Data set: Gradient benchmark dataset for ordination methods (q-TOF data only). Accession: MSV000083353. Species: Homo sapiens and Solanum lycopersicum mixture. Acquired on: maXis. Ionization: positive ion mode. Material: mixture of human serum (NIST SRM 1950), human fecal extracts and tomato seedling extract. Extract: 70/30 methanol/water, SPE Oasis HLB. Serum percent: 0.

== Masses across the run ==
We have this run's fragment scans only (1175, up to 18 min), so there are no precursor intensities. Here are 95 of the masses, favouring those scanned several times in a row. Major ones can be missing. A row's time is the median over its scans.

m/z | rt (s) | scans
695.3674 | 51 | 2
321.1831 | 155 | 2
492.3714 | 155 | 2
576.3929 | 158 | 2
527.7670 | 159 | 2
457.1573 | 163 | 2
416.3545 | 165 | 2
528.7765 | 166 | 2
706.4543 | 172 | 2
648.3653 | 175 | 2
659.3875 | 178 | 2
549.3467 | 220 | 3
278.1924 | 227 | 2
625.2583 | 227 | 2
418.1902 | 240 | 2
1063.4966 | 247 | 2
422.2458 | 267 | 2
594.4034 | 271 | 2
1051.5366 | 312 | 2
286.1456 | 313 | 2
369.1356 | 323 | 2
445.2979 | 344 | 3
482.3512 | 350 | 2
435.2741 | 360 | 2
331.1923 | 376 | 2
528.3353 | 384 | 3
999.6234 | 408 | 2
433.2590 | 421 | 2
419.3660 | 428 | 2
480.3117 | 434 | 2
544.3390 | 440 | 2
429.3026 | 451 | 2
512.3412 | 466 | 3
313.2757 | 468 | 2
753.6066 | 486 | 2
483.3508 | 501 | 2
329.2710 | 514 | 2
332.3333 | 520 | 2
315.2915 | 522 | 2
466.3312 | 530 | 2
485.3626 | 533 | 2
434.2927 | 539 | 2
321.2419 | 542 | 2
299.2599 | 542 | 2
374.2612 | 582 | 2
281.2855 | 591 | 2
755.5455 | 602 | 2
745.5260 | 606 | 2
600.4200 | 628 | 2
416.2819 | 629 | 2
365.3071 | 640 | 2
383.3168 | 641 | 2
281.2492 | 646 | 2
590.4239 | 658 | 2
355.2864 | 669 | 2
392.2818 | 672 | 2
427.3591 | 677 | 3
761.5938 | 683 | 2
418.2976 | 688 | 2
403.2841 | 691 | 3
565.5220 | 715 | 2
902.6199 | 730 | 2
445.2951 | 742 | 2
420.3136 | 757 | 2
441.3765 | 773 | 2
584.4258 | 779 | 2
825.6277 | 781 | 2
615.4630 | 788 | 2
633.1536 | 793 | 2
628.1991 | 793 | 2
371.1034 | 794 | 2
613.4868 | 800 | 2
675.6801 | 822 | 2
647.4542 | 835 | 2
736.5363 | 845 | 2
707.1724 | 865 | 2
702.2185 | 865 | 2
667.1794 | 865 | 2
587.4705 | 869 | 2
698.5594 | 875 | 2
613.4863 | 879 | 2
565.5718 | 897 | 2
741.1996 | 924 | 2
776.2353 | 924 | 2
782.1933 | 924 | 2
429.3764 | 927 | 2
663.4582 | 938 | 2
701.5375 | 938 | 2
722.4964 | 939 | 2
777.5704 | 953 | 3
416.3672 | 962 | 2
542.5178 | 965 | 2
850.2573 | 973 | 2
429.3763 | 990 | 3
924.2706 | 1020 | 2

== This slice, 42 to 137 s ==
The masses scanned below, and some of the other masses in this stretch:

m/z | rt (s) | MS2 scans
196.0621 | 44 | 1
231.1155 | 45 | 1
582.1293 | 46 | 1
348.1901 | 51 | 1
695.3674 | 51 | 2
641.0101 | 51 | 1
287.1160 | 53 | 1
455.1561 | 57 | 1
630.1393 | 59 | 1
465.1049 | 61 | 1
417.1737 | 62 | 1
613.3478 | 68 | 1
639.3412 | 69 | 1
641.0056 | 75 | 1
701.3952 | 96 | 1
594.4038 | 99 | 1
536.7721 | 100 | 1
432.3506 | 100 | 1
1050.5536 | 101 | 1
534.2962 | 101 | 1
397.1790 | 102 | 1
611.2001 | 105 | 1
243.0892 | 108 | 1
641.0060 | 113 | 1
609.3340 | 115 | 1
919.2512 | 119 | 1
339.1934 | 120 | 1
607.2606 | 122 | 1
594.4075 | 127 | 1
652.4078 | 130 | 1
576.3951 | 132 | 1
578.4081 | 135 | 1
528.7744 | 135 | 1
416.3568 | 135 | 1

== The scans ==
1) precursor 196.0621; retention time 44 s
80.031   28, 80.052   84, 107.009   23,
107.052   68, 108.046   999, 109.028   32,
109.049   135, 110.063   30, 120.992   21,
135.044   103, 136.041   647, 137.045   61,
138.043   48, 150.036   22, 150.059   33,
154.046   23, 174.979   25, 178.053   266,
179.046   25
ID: Best ion formula, uncertain: C9H10NO4+. A better scan would help confirm this.

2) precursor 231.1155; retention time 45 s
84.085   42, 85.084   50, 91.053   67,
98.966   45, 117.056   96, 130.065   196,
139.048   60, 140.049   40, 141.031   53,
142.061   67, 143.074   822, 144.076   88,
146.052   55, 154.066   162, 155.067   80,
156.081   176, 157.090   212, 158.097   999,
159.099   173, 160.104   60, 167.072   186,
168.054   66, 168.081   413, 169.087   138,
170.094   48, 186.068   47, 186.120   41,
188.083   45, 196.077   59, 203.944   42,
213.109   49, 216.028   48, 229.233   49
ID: [M+H]+ of C13H14N2O2, probably Tetrahydroharman-3-carboxylic acid, CC1NC(C(=O)O)Cc2c1[nH]c1ccccc21.
Chance of each structure for C13H14N2O2 [M+H]+: Tetrahydroharman-3-carboxylic acid, CC1NC(C(=O)O)Cc2c1[nH]c1ccccc21, p=84% | other, p=16%
Annotated peaks: m/z 130.065 C9H8N+ indolylmethyl (quinolinium) | m/z 140.049 C10H6N+ | m/z 143.074 C10H9N+• | m/z 154.066 C11H8N+ | m/z 156.081 C11H10N+ | m/z 158.097 C11H12N+ | m/z 167.072 C12H9N+• | m/z 168.081 C12H10N+ | m/z 196.077 C13H10NO+

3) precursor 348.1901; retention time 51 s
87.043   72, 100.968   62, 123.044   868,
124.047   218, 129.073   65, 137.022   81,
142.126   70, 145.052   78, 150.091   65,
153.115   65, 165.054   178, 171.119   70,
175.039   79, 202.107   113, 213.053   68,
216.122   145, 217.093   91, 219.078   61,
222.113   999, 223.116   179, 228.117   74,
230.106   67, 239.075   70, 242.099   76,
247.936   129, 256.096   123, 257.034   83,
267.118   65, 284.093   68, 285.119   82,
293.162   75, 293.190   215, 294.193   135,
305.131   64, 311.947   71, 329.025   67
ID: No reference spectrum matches. No formula scored well. Low-mass fragments fit 87.043 C4H7O2+.

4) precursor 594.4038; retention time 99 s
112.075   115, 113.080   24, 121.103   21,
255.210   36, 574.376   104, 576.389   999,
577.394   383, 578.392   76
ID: Best ion formula, uncertain: C33H56NO8+. Likely class: Steroids and steroid derivatives.
Annotated peaks: m/z 112.075 C6H10NO+ | m/z 576.389 C33H54NO7+

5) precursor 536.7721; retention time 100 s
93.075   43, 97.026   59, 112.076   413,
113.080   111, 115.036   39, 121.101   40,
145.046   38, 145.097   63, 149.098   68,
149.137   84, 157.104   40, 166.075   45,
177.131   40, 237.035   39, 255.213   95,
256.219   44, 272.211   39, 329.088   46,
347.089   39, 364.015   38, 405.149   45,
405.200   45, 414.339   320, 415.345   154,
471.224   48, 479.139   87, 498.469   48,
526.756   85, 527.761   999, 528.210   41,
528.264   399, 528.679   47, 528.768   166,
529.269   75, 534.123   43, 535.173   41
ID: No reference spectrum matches. No formula scored well. Low-mass fragments fit 145.097 C6H13N2O2+, 112.076 C6H10NO+.

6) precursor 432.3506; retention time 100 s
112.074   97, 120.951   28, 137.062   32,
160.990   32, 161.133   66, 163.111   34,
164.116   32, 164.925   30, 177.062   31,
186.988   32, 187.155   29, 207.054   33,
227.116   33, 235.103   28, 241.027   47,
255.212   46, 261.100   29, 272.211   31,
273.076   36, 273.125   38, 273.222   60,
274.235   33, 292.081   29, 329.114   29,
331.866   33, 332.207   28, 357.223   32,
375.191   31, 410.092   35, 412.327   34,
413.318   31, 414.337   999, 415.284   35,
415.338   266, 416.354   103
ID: C27H46NO3+; most likely C27H45NO3 as [M+H]+. No structure assigned. Likely class: Steroids and steroid derivatives. A better scan would help confirm this.
Chance of each structure for C27H45NO3 [M+H]+: CC1CNC2C(C)C3C(CC4C5CCC6CC(O)CCC6(C)C5CCC43C)OC2(O)C1, p=9% | CC1CNC2(CC1O)OC1CC3C4CCC5CC(O)CCC5(C)C4CCC3(C)C1C2C, p=5% | Peimine, CC1CCC2N(C1)CC1C3CC4C(CC(O)C5CC(O)CCC54C)C3CCC1C2(C)O, p=3% | other, p=83%
Annotated peaks: m/z 161.133 C12H17+ | m/z 255.212 C19H27+ | m/z 273.222 C19H29O+ | m/z 414.337 C27H44NO2+

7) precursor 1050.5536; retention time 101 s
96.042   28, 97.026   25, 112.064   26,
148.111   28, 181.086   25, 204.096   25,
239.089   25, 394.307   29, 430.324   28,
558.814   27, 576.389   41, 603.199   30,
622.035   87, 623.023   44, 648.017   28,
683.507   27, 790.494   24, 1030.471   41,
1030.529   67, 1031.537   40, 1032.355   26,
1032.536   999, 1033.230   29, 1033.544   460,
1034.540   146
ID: C50H84NO22+; most likely C50H83NO22 as [M+H]+. No structure assigned. Likely class: Steroids and steroid derivatives. A better scan would help confirm this.
Chance of each structure for C50H83NO22 [M+H]+: Lycoperoside H, CC1CNC2C(C)C3C(CC4C5CCC6CC(OC7OC(CO)C(OC8OC(CO)C(O)C(OC9OCC(O)C(O)C9O)C8OC8OC(CO)C(O)C(O)C8O)C(O)C7O)CCC6(C)C5CCC43C)OC2(O)C1, p=15% | CC1CNC2(OC3CC4C5CCC6CC(OC7OC(CO)C(OC8OC(CO)C(O)C(OC9OCC(O)C(O)C9O)C8OC8OC(CO)C(O)C(O)C8O)C(O)C7O)CCC6(C)C5CCC4(C)C3C2C)C(O)C1 (in silico), p=12% | other, p=73%
Annotated peaks: m/z 1032.536 C50H82NO21+ | m/z 1033.544 C50H83NO21+•

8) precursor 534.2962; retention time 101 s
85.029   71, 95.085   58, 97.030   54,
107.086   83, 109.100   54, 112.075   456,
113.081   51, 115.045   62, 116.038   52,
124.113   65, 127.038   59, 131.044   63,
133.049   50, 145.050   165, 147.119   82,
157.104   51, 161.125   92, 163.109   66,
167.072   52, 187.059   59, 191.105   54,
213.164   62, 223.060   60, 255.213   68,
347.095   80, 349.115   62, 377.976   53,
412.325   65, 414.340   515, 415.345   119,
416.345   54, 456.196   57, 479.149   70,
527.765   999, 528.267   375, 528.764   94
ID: Best ion formula, uncertain: C25H44NO11+. Some main peaks are unassigned, so the spectrum may be mixed.

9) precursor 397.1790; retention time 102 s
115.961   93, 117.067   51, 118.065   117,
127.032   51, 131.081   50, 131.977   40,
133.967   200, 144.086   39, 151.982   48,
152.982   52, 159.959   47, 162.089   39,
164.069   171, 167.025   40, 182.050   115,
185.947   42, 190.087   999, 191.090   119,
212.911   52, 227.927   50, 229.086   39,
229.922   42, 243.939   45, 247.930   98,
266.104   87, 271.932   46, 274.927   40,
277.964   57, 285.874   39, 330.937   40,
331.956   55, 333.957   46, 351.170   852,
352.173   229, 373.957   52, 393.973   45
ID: [M+H]+ of C22H24N2O5; a weak lead is Benazeprilat, O=C(O)CN1C(=O)C(NC(CCc2ccccc2)C(=O)O)CCc2ccccc21 or something close to it. Likely class: Carboxylic acids and derivatives.
Annotated peaks: m/z 118.065 C8H8N+ | m/z 190.087 C11H12NO2+ | m/z 266.104 C13H16NO5+ | m/z 351.170 C21H23N2O3+

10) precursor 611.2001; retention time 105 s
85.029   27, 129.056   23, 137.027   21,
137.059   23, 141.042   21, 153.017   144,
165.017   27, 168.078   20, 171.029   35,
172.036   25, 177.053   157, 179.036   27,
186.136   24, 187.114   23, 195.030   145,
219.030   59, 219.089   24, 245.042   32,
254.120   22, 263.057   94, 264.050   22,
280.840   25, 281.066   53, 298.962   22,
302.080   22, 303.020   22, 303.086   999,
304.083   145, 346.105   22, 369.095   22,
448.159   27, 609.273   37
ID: [M+H]+ of C28H34O15; probably Hesperidin, COc1ccc(C2CC(=O)c3c(O)cc(OC4OC(COC5OC(C)C(O)C(O)C5O)C(O)C(O)C4O)cc3O2)cc1O or a near isomer. A better scan would help confirm this.
Chance of each structure for C28H34O15 [M+H]+: Hesperidin, COc1ccc(C2CC(=O)c3c(O)cc(OC4OC(COC5OC(C)C(O)C(O)C5O)C(O)C(O)C4O)cc3O2)cc1O, p=9% | Neohesperidin, COc1ccc(C2CC(=O)c3c(O)cc(OC4OC(CO)C(O)C(O)C4OC4OC(C)C(O)C(O)C4O)cc3O2)cc1O, p=8% | COc1cc(O)cc(C2CC(=O)c3c(O)cc(OC4OC(CO)C(O)C(O)C4OC4OC(C)C(O)C(O)C4O)cc3O2)c1, p=7% | COc1ccc(C2CC(=O)c3c(O)cc(OC4OC(C)C(O)C(O)C4OC4OC(CO)C(O)C(O)C4O)cc3O2)cc1O, p=6% | COc1ccc(C=CC(=O)c2c(O)cc(OC3OC(CO)C(O)C(O)C3OC3OC(C)C(O)C(O)C3O)cc2O)cc1O, p=3% | other, p=67%
Annotated peaks: m/z 195.030 C9H7O5+ | m/z 281.066 C13H13O7+ | m/z 303.086 C16H15O6+

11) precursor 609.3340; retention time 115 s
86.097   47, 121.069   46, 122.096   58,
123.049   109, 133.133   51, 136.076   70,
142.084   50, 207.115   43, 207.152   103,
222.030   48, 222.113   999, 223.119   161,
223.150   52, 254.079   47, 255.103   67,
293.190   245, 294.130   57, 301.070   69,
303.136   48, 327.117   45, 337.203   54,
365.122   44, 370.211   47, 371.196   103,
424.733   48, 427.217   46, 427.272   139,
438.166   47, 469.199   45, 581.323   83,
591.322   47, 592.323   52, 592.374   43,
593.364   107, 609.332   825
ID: C33H45N4O7+; most likely C33H44N4O7 as [M+H]+. No structure assigned. A better scan would help confirm this.
Annotated peaks: m/z 86.097 C5H12N+ | m/z 122.096 C8H12N+ | m/z 133.133 C6H17N2O+ | m/z 136.076 C8H10NO+ | m/z 222.113 C12H16NO3+ | m/z 255.103 C16H15O3+ | m/z 293.190 C21H25O+ | m/z 301.070 C16H13O6+ | m/z 370.211 C21H28N3O3+ | m/z 371.196 C21H27N2O4+ | m/z 438.166 C23H24N3O6+ | m/z 469.199 C25H29N2O7+ | m/z 591.322 C33H43N4O6+ | m/z 609.332 precursor

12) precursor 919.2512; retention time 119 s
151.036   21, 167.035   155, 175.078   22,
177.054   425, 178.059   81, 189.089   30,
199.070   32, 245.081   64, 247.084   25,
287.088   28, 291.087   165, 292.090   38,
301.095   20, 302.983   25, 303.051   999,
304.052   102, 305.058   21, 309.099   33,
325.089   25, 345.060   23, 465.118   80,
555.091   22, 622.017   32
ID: Composition C42H47O23+; not identified further. Likely class: Flavonoids.
Annotated peaks: m/z 167.035 C8H7O4+ | m/z 177.054 C10H9O3+ | m/z 245.081 C14H13O4+ | m/z 291.087 C15H15O6+ | m/z 303.051 C15H11O7+ | m/z 465.118 C25H21O9+

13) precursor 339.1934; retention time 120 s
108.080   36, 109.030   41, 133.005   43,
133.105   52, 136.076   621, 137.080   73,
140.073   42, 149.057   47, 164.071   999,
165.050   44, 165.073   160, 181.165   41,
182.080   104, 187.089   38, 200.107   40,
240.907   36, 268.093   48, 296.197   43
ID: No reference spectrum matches. Ranked ion formulas (unconfirmed): C17H27N2O5+ 0.26.

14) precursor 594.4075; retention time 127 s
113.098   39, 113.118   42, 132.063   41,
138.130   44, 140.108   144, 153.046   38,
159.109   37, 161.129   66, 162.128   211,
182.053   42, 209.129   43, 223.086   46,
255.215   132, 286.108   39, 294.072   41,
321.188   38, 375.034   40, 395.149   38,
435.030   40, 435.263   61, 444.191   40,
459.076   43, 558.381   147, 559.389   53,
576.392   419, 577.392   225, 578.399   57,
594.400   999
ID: Best ion formula, uncertain: C33H56NO8+. A better scan would help confirm this.
Chance of each structure for C33H55NO8 [M+H]+: CC1CNC2(OC3CC4C5CCC6CC(OC7OC(CO)C(O)C(O)C7O)CCC6(C)C5CCC4(C)C3C2C)C(O)C1 (in silico), p=13% | other, p=87%
Annotated peaks: m/z 162.128 C11H16N+ | m/z 286.108 C16H16NO4+ | m/z 435.263 C24H37NO6+• | m/z 558.381 C33H52NO6+ | m/z 559.389 C33H53NO6+• | m/z 576.392 C33H54NO7+ | m/z 594.400 precursor

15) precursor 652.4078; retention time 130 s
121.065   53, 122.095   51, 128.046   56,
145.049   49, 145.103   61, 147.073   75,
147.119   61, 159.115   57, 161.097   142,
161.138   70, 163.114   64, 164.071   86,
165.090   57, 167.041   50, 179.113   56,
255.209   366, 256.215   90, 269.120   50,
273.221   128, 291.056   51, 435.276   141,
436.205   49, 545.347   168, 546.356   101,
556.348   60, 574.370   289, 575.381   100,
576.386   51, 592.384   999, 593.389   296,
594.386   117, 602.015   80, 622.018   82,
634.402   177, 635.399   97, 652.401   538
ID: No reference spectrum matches. No formula scored well. Precursor loses C2H4O2 to 592.384. Low-mass fragments fit 121.065 C8H9O+.

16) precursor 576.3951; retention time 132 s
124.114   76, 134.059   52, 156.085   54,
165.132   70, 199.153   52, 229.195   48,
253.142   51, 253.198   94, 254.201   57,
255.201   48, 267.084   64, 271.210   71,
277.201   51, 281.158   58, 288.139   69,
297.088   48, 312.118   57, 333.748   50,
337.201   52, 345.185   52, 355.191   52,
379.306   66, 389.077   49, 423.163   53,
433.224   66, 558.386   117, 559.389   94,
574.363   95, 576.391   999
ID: Composition C33H54NO7+; not identified further. A better scan would help confirm this.

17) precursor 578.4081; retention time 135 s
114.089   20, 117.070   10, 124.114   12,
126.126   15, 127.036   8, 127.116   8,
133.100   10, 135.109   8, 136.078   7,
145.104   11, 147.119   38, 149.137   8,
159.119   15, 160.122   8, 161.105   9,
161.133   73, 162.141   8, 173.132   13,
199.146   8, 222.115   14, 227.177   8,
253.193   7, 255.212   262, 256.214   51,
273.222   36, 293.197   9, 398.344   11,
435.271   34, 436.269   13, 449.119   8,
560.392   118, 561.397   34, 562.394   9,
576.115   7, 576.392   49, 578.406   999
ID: Best ion formula, uncertain: C33H56NO7+. Likely class: Steroids and steroid derivatives. A better scan would help confirm this.
Annotated peaks: m/z 161.133 C12H17+ | m/z 173.132 C13H17+ | m/z 255.212 C19H27+ | m/z 273.222 C19H29O+ | m/z 398.344 C27H44NO+ | m/z 436.269 C24H38NO6+ | m/z 578.406 precursor

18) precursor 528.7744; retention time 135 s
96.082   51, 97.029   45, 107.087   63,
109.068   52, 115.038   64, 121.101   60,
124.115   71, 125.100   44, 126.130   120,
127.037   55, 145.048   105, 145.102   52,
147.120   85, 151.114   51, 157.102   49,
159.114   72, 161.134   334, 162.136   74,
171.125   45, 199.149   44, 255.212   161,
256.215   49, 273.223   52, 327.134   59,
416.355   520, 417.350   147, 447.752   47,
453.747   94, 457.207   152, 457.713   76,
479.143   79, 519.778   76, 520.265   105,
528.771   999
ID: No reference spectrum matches. No formula scored well. Low-mass fragments fit 157.102 C12H13+, 145.102 C11H13+, 121.101 C9H13+, 115.038 C5H7O3+, 97.029 C5H5O2+.

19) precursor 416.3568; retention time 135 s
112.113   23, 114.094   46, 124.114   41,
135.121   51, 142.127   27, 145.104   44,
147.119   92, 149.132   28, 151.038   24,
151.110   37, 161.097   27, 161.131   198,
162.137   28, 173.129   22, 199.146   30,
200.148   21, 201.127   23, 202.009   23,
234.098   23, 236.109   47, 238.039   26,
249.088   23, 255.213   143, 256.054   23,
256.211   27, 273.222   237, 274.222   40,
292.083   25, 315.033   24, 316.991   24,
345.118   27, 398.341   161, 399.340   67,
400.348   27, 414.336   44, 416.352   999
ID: Composition C27H46NO2+; not identified further. A better scan would help confirm this.

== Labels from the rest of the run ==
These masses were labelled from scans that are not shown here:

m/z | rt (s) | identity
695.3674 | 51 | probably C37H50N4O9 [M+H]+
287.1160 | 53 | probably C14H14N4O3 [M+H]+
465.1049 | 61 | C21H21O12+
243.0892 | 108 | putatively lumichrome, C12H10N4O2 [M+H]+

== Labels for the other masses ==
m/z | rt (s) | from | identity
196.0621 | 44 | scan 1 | tentatively C9H10NO4+
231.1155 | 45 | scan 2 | likely Tetrahydroharman-3-carboxylic acid, C13H14N2O2 [M+H]+
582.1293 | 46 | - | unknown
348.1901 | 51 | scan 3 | unknown
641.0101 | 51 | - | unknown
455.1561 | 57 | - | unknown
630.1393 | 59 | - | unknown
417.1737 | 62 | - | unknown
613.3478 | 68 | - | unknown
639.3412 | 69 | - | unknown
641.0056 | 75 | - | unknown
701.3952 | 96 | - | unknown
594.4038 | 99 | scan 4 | tentatively C33H56NO8+
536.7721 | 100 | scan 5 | unknown
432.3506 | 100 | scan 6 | probably C27H45NO3 [M+H]+
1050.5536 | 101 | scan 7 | probably C50H83NO22 [M+H]+
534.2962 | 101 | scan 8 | tentatively C25H44NO11+ (the spectrum may be mixed)
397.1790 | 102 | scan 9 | tentatively Benazeprilat or an isomer, C22H24N2O5 [M+H]+
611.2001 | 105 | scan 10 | likely Hesperidin or an isomer, C28H34O15 [M+H]+
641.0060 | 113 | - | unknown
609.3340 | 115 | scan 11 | probably C33H44N4O7 [M+H]+
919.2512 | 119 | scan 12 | C42H47O23+
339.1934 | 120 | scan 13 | unknown
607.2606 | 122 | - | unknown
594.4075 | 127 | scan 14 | tentatively C33H56NO8+
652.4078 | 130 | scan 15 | unknown
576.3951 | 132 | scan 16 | probably C33H54NO7+
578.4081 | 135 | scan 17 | tentatively C33H56NO7+
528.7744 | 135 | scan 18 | unknown
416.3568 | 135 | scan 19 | probably C27H46NO2+